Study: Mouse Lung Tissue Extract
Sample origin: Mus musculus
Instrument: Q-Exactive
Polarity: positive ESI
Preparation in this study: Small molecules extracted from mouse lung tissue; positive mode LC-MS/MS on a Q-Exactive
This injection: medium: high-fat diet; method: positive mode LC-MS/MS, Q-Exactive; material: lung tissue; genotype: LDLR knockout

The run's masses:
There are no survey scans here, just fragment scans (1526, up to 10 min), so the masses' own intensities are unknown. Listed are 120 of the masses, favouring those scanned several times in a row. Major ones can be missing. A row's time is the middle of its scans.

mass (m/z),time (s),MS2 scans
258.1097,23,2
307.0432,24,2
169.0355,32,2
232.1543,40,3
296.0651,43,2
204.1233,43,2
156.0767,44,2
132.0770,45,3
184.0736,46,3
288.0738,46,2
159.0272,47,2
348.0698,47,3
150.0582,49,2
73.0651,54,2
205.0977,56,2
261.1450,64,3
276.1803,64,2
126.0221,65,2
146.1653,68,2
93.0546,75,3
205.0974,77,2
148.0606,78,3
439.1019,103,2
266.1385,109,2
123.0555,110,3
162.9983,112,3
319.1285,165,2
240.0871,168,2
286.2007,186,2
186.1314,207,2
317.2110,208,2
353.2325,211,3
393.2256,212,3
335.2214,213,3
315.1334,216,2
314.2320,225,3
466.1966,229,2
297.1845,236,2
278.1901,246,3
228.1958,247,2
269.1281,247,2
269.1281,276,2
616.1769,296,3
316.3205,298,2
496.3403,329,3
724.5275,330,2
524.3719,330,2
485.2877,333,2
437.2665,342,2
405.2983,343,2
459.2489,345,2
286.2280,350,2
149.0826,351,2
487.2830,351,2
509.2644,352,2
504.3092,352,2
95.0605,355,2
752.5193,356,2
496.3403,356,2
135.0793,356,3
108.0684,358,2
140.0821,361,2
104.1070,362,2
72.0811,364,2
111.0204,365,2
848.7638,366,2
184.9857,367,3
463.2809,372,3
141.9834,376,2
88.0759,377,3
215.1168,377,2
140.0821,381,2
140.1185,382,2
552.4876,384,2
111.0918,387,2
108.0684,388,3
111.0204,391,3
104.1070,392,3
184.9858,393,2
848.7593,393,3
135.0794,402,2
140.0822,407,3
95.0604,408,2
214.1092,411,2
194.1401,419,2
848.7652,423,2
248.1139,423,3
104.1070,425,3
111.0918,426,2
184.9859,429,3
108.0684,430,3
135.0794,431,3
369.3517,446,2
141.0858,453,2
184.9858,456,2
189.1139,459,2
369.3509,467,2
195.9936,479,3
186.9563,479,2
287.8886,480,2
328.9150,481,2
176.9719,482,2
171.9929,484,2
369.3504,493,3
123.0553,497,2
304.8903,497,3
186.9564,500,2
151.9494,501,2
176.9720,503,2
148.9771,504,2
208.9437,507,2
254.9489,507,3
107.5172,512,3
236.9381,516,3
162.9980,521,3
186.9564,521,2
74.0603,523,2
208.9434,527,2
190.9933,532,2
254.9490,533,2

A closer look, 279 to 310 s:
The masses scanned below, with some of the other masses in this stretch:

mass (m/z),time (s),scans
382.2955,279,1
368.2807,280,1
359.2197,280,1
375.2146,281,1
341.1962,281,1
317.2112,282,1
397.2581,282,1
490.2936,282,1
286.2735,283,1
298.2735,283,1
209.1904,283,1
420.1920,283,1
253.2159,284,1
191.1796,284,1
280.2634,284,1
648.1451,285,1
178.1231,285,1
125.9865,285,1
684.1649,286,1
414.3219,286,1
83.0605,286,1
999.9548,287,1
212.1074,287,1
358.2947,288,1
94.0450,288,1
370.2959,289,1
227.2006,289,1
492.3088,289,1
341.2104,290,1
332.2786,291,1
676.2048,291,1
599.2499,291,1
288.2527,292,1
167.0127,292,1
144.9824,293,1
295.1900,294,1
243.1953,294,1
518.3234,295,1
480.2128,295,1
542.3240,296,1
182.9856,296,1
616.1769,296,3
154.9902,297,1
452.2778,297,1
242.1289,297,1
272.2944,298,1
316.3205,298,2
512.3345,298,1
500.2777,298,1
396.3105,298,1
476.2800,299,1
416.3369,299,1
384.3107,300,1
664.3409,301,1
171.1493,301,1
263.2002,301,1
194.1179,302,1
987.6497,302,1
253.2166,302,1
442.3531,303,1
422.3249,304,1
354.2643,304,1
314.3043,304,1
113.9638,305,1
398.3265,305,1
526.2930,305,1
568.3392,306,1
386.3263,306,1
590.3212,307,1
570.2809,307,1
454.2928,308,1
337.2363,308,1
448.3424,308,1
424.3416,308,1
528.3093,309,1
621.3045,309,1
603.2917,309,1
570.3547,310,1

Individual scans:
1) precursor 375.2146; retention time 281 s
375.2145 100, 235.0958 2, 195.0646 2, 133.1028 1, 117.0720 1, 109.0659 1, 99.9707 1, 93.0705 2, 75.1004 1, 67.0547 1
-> Tentative composition C20H32NaO5+. This scan alone may not settle the call. Estimated probability 0.87.
Fragment ions:
  67.0547: C5H7+
  93.0705: C7H9+
  109.0659: C7H9O+
  195.0646: C10H11O4+
  375.2145: precursor

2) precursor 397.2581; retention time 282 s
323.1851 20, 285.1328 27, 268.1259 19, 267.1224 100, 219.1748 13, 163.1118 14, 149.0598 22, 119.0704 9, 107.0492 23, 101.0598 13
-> Likely CC(C)(C)c1cc(CCC(=O)OCC(CO)(CO)CO)cc(C(C)(C)C)c1O (C22H36O6, [M+H]+). Estimated probability 0.71.
Chance of each structure for C22H36O6 [M+H]+:
  CC(C)(C)c1cc(CCC(=O)OCC(CO)(CO)CO)cc(C(C)(C)C)c1O (71%)
  CC(C)(C)c1cc(CCC(=O)C(O)C(CO)(CO)CO)cc(C(C)(C)C)c1O (3%)
  none of these (26%)
Fragment ions:
  101.0598: C5H9O2+
  107.0492: C7H7O+ hydroxybenzyl
  119.0704: C5H11O3+ (piece *CC(CO)(CO)CO)
  149.0598: C9H9O2+
  163.1118: C11H15O+
  219.1748: C15H23O+ (piece *Cc1cc(C(C)(C)C)c(O)c(C(C)(C)C)c1)
  267.1224: C14H19O5+
  285.1328: C14H21O6+
  323.1851: C18H27O5+ loss of C4H10O

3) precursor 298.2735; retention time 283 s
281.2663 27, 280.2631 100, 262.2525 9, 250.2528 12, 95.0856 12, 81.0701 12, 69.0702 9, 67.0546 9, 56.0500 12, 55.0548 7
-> A weak lead: SPB 18:2;O2, C18H35NO2, [M+H]+. Estimated probability 0.60.
Fragment ions:
  55.0548: C4H7+
  56.0500: C3H6N+
  67.0546: C5H7+
  69.0702: C5H9+
  81.0701: C6H9+
  95.0856: C7H11+
  250.2528: C17H32N+ loss of CH4O2
  262.2525: C18H32N+ loss of 2 H2O
  280.2631: C18H34NO+ loss of H2O

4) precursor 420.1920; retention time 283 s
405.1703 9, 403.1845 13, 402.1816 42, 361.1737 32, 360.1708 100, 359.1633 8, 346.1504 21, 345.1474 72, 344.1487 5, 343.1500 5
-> C24H26N3O4+; most likely C24H25N3O4 as [M+H]+. No structure assigned. Estimated probability 0.86.
Fragment ions:
  360.1708: C22H22N3O2+ loss of C2H4O2
  402.1816: C24H24N3O3+ loss of H2O

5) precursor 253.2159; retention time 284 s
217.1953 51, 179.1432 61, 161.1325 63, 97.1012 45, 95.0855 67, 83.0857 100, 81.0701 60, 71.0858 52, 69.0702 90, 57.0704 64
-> Level 3: related to FA 14:1, with +C2H2 (+26.0157 Da). That gives C16H28O2 ([M+H]+). Reads as C2H2 more (two carbons and a double bond). The formula is firmer than the structure.
Fragment ions:
  57.0704: C4H9+
  69.0702: C5H9+
  71.0858: C5H11+
  81.0701: C6H9+
  83.0857: C6H11+
  95.0855: C7H11+
  97.1012: C7H13+
  179.1432: C12H19O+ loss of C4H10O
  217.1953: C16H25+ loss of 2 H2O

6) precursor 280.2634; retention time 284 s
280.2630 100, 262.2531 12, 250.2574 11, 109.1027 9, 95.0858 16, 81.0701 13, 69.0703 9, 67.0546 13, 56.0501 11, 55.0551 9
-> Appears at about the same time as scan 3, and together they fit one molecule, C18H35NO2, as [M+H]+ there and [M+H-H2O]+ here. So this ion is probably C18H34NO+.
Fragment ions:
  55.0551: C4H7+
  56.0501: C3H6N+
  67.0546: C5H7+
  69.0703: C5H9+
  81.0701: C6H9+
  95.0858: C7H11+
  262.2531: C18H32N+ loss of H2O
  280.2630: precursor

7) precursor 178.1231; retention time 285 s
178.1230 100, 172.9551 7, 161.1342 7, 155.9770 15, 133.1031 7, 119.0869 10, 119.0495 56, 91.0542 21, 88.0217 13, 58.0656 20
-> C11H16NO+; most likely C11H16NO as [M]+. No structure assigned. Estimated probability 0.83.
Chance of each structure for C11H16NO [M]+:
  (2-formylphenyl)methyl-trimethylazanium, C[N+](C)(C)Cc1ccccc1C=O (18%)
  trimethyl(phenacyl)azanium, C[N+](C)(C)CC(=O)c1ccccc1 (14%)
  (3-formylphenyl)methyl-trimethylazanium, C[N+](C)(C)Cc1cccc(C=O)c1 (12%)
  (4-formylphenyl)methyl-trimethylazanium, C[N+](C)(C)Cc1ccc(C=O)cc1 (10%)
  none of these (46%)
Fragment ions:
  58.0656: C3H8N+
  91.0542: C7H7+ loss of C4H9NO
  119.0495: C8H7O+ loss of C3H9N
  178.1230: precursor

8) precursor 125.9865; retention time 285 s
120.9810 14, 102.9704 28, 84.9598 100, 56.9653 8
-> Likely calcium adduct ion: CaC3H4NO2+. Estimated probability 0.65.

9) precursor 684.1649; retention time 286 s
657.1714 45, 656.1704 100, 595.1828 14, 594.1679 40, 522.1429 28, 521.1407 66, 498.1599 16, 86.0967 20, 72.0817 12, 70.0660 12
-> Losses from the precursor: CO to 656.1704. Small ions: 86.0967 C5H12N+, 72.0817 C4H10N+, 70.0660 C4H8N+. Possible markers: 86.0967 (leucine or isoleucine immonium).

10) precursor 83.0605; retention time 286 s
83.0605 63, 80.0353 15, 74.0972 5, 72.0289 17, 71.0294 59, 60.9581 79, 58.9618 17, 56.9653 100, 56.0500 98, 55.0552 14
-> The ion is C4H7N2+. This scan alone may not settle the call. Much of the strong signal is not assigned to this ion.

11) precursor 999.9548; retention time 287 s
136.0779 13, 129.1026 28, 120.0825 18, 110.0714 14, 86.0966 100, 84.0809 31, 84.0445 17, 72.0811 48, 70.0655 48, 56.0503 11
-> Small ions: 86.0966 C5H12N+, 84.0809 C5H10N+, 84.0445 C4H6NO+, 72.0811 C4H10N+, 70.0655 C4H8N+, 56.0503 C3H6N+. Possible markers: 86.0966 (leucine or isoleucine immonium), 84.0809 (lysine or pipecolate immonium), 84.0445 (glutamate or glutamine fragment).

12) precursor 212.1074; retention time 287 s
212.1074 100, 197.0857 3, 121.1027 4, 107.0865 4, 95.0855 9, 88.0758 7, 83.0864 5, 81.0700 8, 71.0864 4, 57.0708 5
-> Tentative composition C14H14NO+. The call may need more than this one scan.

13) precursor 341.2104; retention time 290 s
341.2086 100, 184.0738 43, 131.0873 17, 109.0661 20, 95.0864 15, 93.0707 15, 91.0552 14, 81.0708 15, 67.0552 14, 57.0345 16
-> Small ions: 95.0864 C7H11+, 93.0707 C7H9+, 91.0552 C7H7+, 81.0708 C6H9+, 67.0552 C5H7+, 57.0345 C3H5O+. Possible markers: 91.0552 (benzyl or tropylium).

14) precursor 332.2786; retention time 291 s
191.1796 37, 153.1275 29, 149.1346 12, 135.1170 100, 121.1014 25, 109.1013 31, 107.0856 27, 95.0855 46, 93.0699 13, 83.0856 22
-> C18H38NO4+; most likely C18H34O4 as [M+NH4]+. No structure assigned. Estimated probability 0.88.
Chance of each structure for C18H34O4 [M+NH4]+:
  CC(C)CC(C)(C#CC(C)(CC(C)C)OCCO)OCCO (29%)
  none of these (71%)
Fragment ions:
  83.0856: C6H11+
  93.0699: C7H9+
  95.0855: C7H11+
  107.0856: C8H11+
  109.1013: C8H13+
  121.1014: C9H13+
  135.1170: C10H15+
  153.1275: C10H17O+

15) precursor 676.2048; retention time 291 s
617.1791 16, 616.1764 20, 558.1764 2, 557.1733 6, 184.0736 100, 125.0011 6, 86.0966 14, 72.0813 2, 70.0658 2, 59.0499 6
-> Small ions: 86.0966 C5H12N+, 59.0499 C3H7O+.

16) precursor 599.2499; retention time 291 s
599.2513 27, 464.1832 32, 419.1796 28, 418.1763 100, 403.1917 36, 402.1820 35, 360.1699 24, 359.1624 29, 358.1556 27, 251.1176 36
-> C33H35N4O7+; most likely C33H34N4O7 as [M+H]+. No structure assigned. Estimated probability 0.76.
Fragment ions:
  251.1176: C16H15N2O+
  358.1556: C22H20N3O2+
  360.1699: C22H22N3O2+
  402.1820: C24H24N3O3+
  418.1763: C24H24N3O4+
  599.2513: precursor

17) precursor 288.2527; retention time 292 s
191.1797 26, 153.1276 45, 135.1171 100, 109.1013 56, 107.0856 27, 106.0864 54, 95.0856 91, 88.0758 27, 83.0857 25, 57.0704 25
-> The ion is C16H34NO3+. Estimated probability 1.00.
Chance of each structure for C16H33NO3 [M+H]+:
  Lauryl diethanolamide, CCCCCCCCCCCC(=O)N(CCO)CCO (12%)
  N-(1,3-dihydroxy-2-methylpropan-2-yl)dodecanamide, CCCCCCCCCCCC(=O)NC(C)(CO)CO (3%)
  none of these (85%)
Fragment ions:
  57.0704: C4H9+
  83.0857: C6H11+
  88.0758: C4H10NO+
  95.0856: C7H11+
  106.0864: C4H12NO2+
  107.0856: C8H11+
  109.1013: C8H13+
  135.1171: C10H15+
  153.1276: C10H17O+
  191.1797: C14H23+

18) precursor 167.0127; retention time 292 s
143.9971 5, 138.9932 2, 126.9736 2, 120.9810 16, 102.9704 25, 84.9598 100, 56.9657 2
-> Reads as inorganic or metal-containing ion. Estimated probability 0.80.

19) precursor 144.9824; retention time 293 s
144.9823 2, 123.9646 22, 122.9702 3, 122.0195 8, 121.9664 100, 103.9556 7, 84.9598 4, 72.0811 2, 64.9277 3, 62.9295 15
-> Reads as inorganic or metal-containing ion. Estimated probability 0.80.

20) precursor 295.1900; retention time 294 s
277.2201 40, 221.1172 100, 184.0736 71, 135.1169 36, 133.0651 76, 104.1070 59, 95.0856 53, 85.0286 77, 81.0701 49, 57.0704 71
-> Small ions: 135.1169 C10H15+, 104.1070 C5H14NO+, 95.0856 C7H11+, 85.0286 C4H5O2+, 81.0701 C6H9+, 57.0704 C4H9+. Possible markers: 104.1070 (choline).

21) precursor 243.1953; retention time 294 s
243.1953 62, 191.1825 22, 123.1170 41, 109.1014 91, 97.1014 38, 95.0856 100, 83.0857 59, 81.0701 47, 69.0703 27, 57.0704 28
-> C14H27O3+; most likely C14H26O3 as [M+H]+. No structure assigned. Estimated probability 0.88.
Chance of each structure for C14H26O3 [M+H]+:
  13-keto myristic acid, CC(=O)CCCCCCCCCCCC(=O)O (11%)
  none of these (89%)
Fragment ions:
  57.0704: C4H9+
  69.0703: C5H9+
  81.0701: C6H9+
  83.0857: C6H11+
  95.0856: C7H11+
  97.1014: C7H13+
  109.1014: C8H13+
  123.1170: C9H15+
  243.1953: precursor

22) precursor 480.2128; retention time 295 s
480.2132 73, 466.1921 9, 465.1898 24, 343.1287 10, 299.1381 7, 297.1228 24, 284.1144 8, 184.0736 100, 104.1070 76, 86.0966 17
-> Ranked ion formulas (unconfirmed): C26H30N3O6+, score 0.25. Small ions: 104.1070 C5H14NO+, 86.0966 C5H12N+. Possible markers: 104.1070 (choline).

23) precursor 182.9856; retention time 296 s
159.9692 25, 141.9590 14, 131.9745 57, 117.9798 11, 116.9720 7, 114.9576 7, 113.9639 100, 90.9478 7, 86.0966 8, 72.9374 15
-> Reads as inorganic or metal-containing ion. Estimated probability 0.80.

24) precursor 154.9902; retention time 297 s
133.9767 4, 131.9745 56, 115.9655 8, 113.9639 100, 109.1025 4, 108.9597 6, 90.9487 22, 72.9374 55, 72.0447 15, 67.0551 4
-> Reads as inorganic or metal-containing ion. Estimated probability 0.80.

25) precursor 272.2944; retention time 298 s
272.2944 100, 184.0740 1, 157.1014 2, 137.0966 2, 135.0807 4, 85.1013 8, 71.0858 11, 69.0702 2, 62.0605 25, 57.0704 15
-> C17H38NO+; most likely C17H37NO as [M+H]+. No structure assigned. Estimated probability 0.92.
Fragment ions:
  57.0704: C4H9+
  62.0605: C2H8NO+
  69.0702: C5H9+
  71.0858: C5H11+
  85.1013: C6H13+
  272.2944: precursor

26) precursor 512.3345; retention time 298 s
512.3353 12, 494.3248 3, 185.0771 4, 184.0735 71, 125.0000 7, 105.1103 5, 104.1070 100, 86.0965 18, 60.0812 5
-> A weak lead: LPC 16:0;O, C24H50NO8P, [M+H]+. Estimated probability 0.99.
Fragment ions:
  60.0812: C3H10N+
  86.0965: C5H12N+
  104.1070: C5H14NO+
  125.0000: C2H6O4P+
  184.0735: C5H15NO4P+
  512.3353: precursor

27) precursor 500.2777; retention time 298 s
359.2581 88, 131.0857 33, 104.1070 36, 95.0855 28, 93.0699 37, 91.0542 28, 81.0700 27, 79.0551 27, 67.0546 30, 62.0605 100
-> The ion is C25H43NO7P+. Estimated probability 1.00.
Fragment ions:
  62.0605: C2H8NO+
  67.0546: C5H7+
  79.0551: C6H7+
  81.0700: C6H9+
  91.0542: C7H7+
  93.0699: C7H9+
  95.0855: C7H11+
  104.1070: C5H14NO+
  131.0857: C10H11+
  359.2581: C23H35O3+

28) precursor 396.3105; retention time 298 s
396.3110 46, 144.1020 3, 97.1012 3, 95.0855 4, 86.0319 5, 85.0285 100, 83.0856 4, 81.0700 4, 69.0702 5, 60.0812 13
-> The ion is C23H42NO4+. Estimated probability 1.00.
Fragment ions:
  60.0812: C3H10N+
  69.0702: C5H9+
  85.0285: C4H5O2+
  396.3110: precursor

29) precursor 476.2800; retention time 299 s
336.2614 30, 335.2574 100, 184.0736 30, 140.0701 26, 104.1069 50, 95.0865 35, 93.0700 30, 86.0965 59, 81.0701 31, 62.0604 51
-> Formula only (level 4): ion C23H43NO7P+; adduct uncertain.
Fragment ions:
  62.0604: C2H8NO+
  81.0701: C6H9+
  86.0965: C5H12N+
  93.0700: C7H9+
  95.0865: C7H11+
  104.1069: C5H14NO+
  140.0701: C7H10NO2+
  184.0736: C5H15NO4P+
  335.2574: C21H35O3+

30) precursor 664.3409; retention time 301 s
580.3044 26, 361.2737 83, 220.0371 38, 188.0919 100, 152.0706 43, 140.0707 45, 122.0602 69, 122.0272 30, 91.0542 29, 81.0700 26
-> C31H55NO12P+; most likely C31H54NO12P as [M+H]+. No structure assigned. Estimated probability 0.91.
Chance of each structure for C31H54NO12P [M+H]+:
  CCCCCC=CCC=CCC=CCC=CCCCC(=O)OC(CO)COP(=O)(O)OCCNCC1(O)OCC(O)C(O)C1O (in silico) (14%)
  CCCCCC=CCC=CCC=CCC=CCCCC(=O)OCC(O)COP(=O)(O)OCCNCC1(O)OCC(O)C(O)C1O (in silico) (8%)
  none of these (78%)
Fragment ions:
  81.0700: C6H9+
  91.0542: C7H7+
  122.0602: C7H8NO+
  140.0707: C7H10NO2+
  152.0706: C8H10NO2+
  188.0919: C8H14NO4+
  220.0371: C7H11NO5P+
  361.2737: C23H37O3+
  580.3044: C30H47NO8P+

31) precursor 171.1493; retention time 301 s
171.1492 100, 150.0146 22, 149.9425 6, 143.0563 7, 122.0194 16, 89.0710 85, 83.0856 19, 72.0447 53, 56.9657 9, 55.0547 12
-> [M+H]+ of C9H18N2O; best candidate, uncertain: 3-Cyclohexyl-1,1-dimethylurea, CN(C)C(=O)NC1CCCCC1. Estimated probability 0.61.
Chance of each structure for C9H18N2O [M+H]+:
  3-Cyclohexyl-1,1-dimethylurea, CN(C)C(=O)NC1CCCCC1 (61%)
  none of these (39%)
Fragment ions:
  55.0547: C4H7+
  72.0447: C3H6NO+ loss of C6H13N
  83.0856: C6H11+ loss of C3H8N2O
  89.0710: C3H9N2O+ loss of C6H10
  171.1492: precursor

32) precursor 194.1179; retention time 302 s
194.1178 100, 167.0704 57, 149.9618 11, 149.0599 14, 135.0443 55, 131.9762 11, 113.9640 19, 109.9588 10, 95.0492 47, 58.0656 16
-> C11H16NO2+; most likely C11H15NO2 as [M+H]+. No structure assigned. Estimated probability 0.71.
Fragment ions:
  58.0656: C3H8N+
  95.0492: C6H7O+ loss of C5H9NO
  135.0443: C8H7O2+ loss of C3H9N
  149.0599: C9H9O2+ loss of C2H7N
  194.1178: precursor

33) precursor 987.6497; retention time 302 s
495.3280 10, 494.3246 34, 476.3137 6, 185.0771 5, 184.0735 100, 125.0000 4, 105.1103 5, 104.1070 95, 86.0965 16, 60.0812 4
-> Small ions: 104.1070 C5H14NO+, 86.0965 C5H12N+. Possible markers: 104.1070 (choline).

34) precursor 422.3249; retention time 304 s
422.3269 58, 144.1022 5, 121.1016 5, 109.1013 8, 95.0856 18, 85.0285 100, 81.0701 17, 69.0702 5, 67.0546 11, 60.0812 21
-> CAR 18:3, C25H43NO4, [M+H]+; acylcarnitine by its class-specific fragments.
Fragment ions:
  60.0812: C3H10N+
  67.0546: C5H7+
  69.0702: C5H9+
  81.0701: C6H9+
  85.0285: C4H5O2+
  95.0856: C7H11+
  109.1013: C8H13+
  121.1016: C9H13+
  144.1022: C7H14NO2+
  422.3269: precursor

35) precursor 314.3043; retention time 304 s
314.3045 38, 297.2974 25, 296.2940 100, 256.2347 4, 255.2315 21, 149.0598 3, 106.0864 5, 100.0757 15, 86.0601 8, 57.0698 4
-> C19H40NO2+; most likely C19H39NO2 as [M+H]+. No structure assigned. Estimated probability 0.86.
Fragment ions:
  86.0601: C4H8NO+
  100.0757: C5H10NO+
  106.0864: C4H12NO2+
  255.2315: C16H31O2+ loss of C3H9N
  296.2940: C19H38NO+ loss of H2O
  314.3045: precursor

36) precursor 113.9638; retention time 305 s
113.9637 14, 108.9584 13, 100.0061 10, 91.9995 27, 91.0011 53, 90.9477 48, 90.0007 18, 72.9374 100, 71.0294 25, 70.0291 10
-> Likely iron adduct ion: FeC2H4NO+. Estimated probability 0.97.

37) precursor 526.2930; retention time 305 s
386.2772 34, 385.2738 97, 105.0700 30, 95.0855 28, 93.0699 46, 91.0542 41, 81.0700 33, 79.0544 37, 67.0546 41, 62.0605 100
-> The ion is C27H45NO7P+. Estimated probability 1.00. Likely class: Glycerophospholipids.
Fragment ions:
  62.0605: C2H8NO+
  67.0546: C5H7+
  79.0544: C6H7+
  81.0700: C6H9+
  91.0542: C7H7+
  93.0699: C7H9+
  95.0855: C7H11+
  105.0700: C8H9+
  385.2738: C25H37O3+

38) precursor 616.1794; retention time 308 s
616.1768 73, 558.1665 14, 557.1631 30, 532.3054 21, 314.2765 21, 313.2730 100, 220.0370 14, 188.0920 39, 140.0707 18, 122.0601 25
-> Unassigned.

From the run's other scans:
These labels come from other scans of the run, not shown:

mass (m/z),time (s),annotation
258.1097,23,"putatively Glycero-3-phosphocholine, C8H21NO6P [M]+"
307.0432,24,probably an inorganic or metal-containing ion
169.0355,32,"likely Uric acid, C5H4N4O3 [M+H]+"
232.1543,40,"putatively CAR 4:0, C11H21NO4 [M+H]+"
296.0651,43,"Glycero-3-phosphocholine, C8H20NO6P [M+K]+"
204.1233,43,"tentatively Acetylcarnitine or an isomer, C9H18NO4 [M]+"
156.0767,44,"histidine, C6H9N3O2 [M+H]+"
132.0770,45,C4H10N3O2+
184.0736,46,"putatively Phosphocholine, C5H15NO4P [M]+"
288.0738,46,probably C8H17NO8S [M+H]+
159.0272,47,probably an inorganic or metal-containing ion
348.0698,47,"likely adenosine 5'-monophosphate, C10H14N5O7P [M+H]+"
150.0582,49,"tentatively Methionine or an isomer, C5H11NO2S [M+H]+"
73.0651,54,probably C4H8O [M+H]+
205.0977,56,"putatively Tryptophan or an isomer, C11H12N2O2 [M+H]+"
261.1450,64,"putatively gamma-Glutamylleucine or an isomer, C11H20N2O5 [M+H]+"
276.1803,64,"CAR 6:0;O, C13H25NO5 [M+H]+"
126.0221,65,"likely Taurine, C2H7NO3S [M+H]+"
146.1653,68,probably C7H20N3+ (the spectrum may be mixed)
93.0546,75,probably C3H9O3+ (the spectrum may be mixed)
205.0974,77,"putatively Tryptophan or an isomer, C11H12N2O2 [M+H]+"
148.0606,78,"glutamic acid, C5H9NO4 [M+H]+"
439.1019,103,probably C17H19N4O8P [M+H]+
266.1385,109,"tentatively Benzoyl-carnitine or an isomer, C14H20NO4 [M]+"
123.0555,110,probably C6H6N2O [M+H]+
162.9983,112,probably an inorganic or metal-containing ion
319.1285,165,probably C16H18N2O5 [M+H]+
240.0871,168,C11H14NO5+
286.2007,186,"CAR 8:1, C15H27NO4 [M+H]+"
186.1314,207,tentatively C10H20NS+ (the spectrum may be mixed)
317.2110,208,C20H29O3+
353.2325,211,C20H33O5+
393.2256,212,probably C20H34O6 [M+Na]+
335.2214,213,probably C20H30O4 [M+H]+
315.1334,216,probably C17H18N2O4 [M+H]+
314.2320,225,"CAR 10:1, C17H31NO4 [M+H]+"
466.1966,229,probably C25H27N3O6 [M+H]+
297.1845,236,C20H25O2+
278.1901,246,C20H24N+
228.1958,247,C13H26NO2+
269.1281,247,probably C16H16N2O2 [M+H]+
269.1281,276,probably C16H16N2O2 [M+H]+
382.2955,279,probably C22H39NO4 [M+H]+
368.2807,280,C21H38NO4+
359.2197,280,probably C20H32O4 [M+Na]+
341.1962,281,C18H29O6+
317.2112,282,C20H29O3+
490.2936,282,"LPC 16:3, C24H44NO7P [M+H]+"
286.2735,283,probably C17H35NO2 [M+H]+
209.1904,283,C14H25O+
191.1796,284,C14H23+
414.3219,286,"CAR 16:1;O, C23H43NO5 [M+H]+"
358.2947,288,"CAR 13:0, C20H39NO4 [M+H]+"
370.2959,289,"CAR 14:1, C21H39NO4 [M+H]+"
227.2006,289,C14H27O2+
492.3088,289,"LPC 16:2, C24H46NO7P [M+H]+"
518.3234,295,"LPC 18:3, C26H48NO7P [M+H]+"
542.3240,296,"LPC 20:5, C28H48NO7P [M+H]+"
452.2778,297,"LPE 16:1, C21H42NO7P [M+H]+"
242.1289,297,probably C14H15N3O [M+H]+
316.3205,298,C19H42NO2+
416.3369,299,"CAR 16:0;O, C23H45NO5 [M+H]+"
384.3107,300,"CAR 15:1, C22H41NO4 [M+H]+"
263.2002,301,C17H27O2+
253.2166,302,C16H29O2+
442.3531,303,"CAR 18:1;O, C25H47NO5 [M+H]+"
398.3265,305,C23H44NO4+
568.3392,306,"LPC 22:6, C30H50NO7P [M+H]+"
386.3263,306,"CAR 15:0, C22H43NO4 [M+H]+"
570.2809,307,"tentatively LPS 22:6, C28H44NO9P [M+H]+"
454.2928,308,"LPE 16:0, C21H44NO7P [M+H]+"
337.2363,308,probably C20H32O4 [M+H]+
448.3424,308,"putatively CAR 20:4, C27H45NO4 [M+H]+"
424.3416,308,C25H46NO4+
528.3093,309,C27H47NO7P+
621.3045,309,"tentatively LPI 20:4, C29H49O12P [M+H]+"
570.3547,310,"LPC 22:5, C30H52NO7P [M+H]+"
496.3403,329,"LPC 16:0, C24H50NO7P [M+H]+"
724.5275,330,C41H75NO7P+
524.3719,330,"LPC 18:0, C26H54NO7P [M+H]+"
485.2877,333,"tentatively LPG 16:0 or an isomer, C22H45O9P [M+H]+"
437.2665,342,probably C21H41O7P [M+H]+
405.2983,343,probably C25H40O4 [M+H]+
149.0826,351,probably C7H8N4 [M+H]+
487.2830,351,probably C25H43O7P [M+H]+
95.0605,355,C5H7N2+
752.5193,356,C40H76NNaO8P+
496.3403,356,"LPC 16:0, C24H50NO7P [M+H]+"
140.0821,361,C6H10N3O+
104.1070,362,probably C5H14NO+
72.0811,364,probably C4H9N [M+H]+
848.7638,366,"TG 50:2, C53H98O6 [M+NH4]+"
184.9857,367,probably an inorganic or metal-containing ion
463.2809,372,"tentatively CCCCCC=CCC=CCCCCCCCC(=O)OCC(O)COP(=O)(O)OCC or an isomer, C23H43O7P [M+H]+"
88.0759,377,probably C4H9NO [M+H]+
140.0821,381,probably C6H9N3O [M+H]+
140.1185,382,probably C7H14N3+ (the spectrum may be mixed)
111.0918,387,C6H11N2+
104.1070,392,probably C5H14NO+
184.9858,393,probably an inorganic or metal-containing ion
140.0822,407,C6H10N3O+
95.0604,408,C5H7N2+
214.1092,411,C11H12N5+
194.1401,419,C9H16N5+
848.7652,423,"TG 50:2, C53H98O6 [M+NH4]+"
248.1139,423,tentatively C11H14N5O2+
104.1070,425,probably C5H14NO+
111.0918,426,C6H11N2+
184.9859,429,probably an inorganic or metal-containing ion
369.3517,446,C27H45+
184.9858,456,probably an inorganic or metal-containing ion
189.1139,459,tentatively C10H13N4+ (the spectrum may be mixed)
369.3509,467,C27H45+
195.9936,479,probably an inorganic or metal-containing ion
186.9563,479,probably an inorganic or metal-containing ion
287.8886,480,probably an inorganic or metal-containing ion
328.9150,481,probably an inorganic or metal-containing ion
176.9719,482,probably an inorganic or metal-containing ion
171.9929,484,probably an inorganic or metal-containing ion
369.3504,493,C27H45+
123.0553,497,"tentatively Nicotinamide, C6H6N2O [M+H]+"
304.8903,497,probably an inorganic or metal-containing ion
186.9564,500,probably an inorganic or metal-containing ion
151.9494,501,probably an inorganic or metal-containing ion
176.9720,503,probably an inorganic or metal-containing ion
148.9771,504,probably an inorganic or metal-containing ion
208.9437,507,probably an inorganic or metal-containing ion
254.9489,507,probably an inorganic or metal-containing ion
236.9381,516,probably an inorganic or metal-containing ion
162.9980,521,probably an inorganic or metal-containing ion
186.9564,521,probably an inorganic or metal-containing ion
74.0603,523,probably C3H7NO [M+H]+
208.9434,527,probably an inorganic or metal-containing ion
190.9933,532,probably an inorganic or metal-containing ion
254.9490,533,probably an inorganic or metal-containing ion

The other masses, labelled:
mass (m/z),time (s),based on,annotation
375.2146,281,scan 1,tentatively C20H32NaO5+
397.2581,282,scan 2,"likely CC(C)(C)c1cc(CCC(=O)OCC(CO)(CO)CO)cc(C(C)(C)C)c1O, C22H36O6 [M+H]+, usually a lab contaminant"
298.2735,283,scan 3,"tentatively SPB 18:2;O2, C18H35NO2 [M+H]+"
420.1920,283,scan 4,probably C24H25N3O4 [M+H]+
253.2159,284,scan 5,probably C16H28O2 [M+H]+
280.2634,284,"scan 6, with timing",probably [M+H-H2O]+ of the molecule that gives 298.2735 (tentatively SPB 18:2;O2)
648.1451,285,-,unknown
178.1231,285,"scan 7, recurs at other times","probably C11H16NO [M]+ (perhaps background, or a peak's tail)"
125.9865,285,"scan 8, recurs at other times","probably a calcium adduct ion (perhaps background, or a peak's tail)"
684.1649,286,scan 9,unknown
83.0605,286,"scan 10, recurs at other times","probably C4H7N2+ (the spectrum may be mixed) (perhaps background, or a peak's tail)"
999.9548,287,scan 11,unknown
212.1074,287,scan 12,tentatively C14H14NO+
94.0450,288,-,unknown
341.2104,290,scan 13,unknown
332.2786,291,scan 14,probably C18H34O4 [M+NH4]+
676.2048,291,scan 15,unknown
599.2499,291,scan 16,probably C33H34N4O7 [M+H]+
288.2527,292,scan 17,C16H34NO3+
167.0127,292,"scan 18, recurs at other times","probably an inorganic or metal-containing ion (perhaps background, or a peak's tail)"
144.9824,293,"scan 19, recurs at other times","probably an inorganic or metal-containing ion (perhaps background, or a peak's tail)"
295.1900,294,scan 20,unknown
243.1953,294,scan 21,probably C14H26O3 [M+H]+
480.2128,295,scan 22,unknown
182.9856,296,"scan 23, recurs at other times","probably an inorganic or metal-containing ion (perhaps background, or a peak's tail)"
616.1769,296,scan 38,unknown
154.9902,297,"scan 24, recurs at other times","probably an inorganic or metal-containing ion (perhaps background, or a peak's tail)"
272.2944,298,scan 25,probably C17H37NO [M+H]+
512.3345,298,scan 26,"tentatively LPC 16:0;O, C24H50NO8P [M+H]+"
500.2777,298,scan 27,C25H43NO7P+
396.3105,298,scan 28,C23H42NO4+
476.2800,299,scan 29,C23H43NO7P+
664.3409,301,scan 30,probably C31H54NO12P [M+H]+
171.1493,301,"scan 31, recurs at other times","tentatively 3-Cyclohexyl-1,1-dimethylurea, C9H18N2O [M+H]+ (perhaps background, or a peak's tail)"
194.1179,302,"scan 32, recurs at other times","probably C11H15NO2 [M+H]+ (perhaps background, or a peak's tail)"
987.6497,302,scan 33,unknown
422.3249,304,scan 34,"CAR 18:3, C25H43NO4 [M+H]+"
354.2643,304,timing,probably [M+NH4]+ of the molecule that gives 337.2363 (C20H32O4)
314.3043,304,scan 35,probably C19H39NO2 [M+H]+
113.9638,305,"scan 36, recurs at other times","probably an iron adduct ion (perhaps background, or a peak's tail)"
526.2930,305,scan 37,C27H45NO7P+
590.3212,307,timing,probably [M+Na]+ of the molecule that gives 568.3392 (LPC 22:6)
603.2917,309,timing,probably [M+H-H2O]+ of the molecule that gives 621.3045 (tentatively LPI 20:4)
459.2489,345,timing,probably [M+Na]+ of the molecule that gives 437.2665 (C21H41O7P)
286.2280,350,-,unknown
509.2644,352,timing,probably [M+Na]+ of the molecule that gives 487.2830 (C25H43O7P)
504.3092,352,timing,probably [M+NH4]+ of the molecule that gives 487.2830 (C25H43O7P)
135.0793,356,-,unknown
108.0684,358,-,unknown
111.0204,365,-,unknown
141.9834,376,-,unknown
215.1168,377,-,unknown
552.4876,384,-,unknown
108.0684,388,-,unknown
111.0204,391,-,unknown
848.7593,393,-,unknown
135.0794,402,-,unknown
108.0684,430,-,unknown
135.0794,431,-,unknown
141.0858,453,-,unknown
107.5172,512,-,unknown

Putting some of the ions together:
- At 283 s, 2 masses probably come from one molecule, tentatively SPB 18:2;O2 (C18H35NO2): 298.2735 [M+H]+ and 280.2634 [M+H-H2O]+.
- At 306 s, 2 masses probably come from one molecule, LPC 22:6 (C30H50NO7P): 568.3392 [M+H]+ and 590.3212 [M+Na]+.
- At 308 s, 2 masses probably come from one molecule, C20H32O4: 337.2363 [M+H]+ and 354.2643 [M+NH4]+.
- At 309 s, 2 masses probably come from one molecule, tentatively LPI 20:4 (C29H49O12P): 621.3045 [M+H]+ and 603.2917 [M+H-H2O]+.
- At 342 s, 2 masses probably come from one molecule, C21H41O7P: 437.2665 [M+H]+ and 459.2489 [M+Na]+.
- At 351 s, 3 masses probably come from one molecule, C25H43O7P: 487.2830 [M+H]+, 509.2644 [M+Na]+ and 504.3092 [M+NH4]+.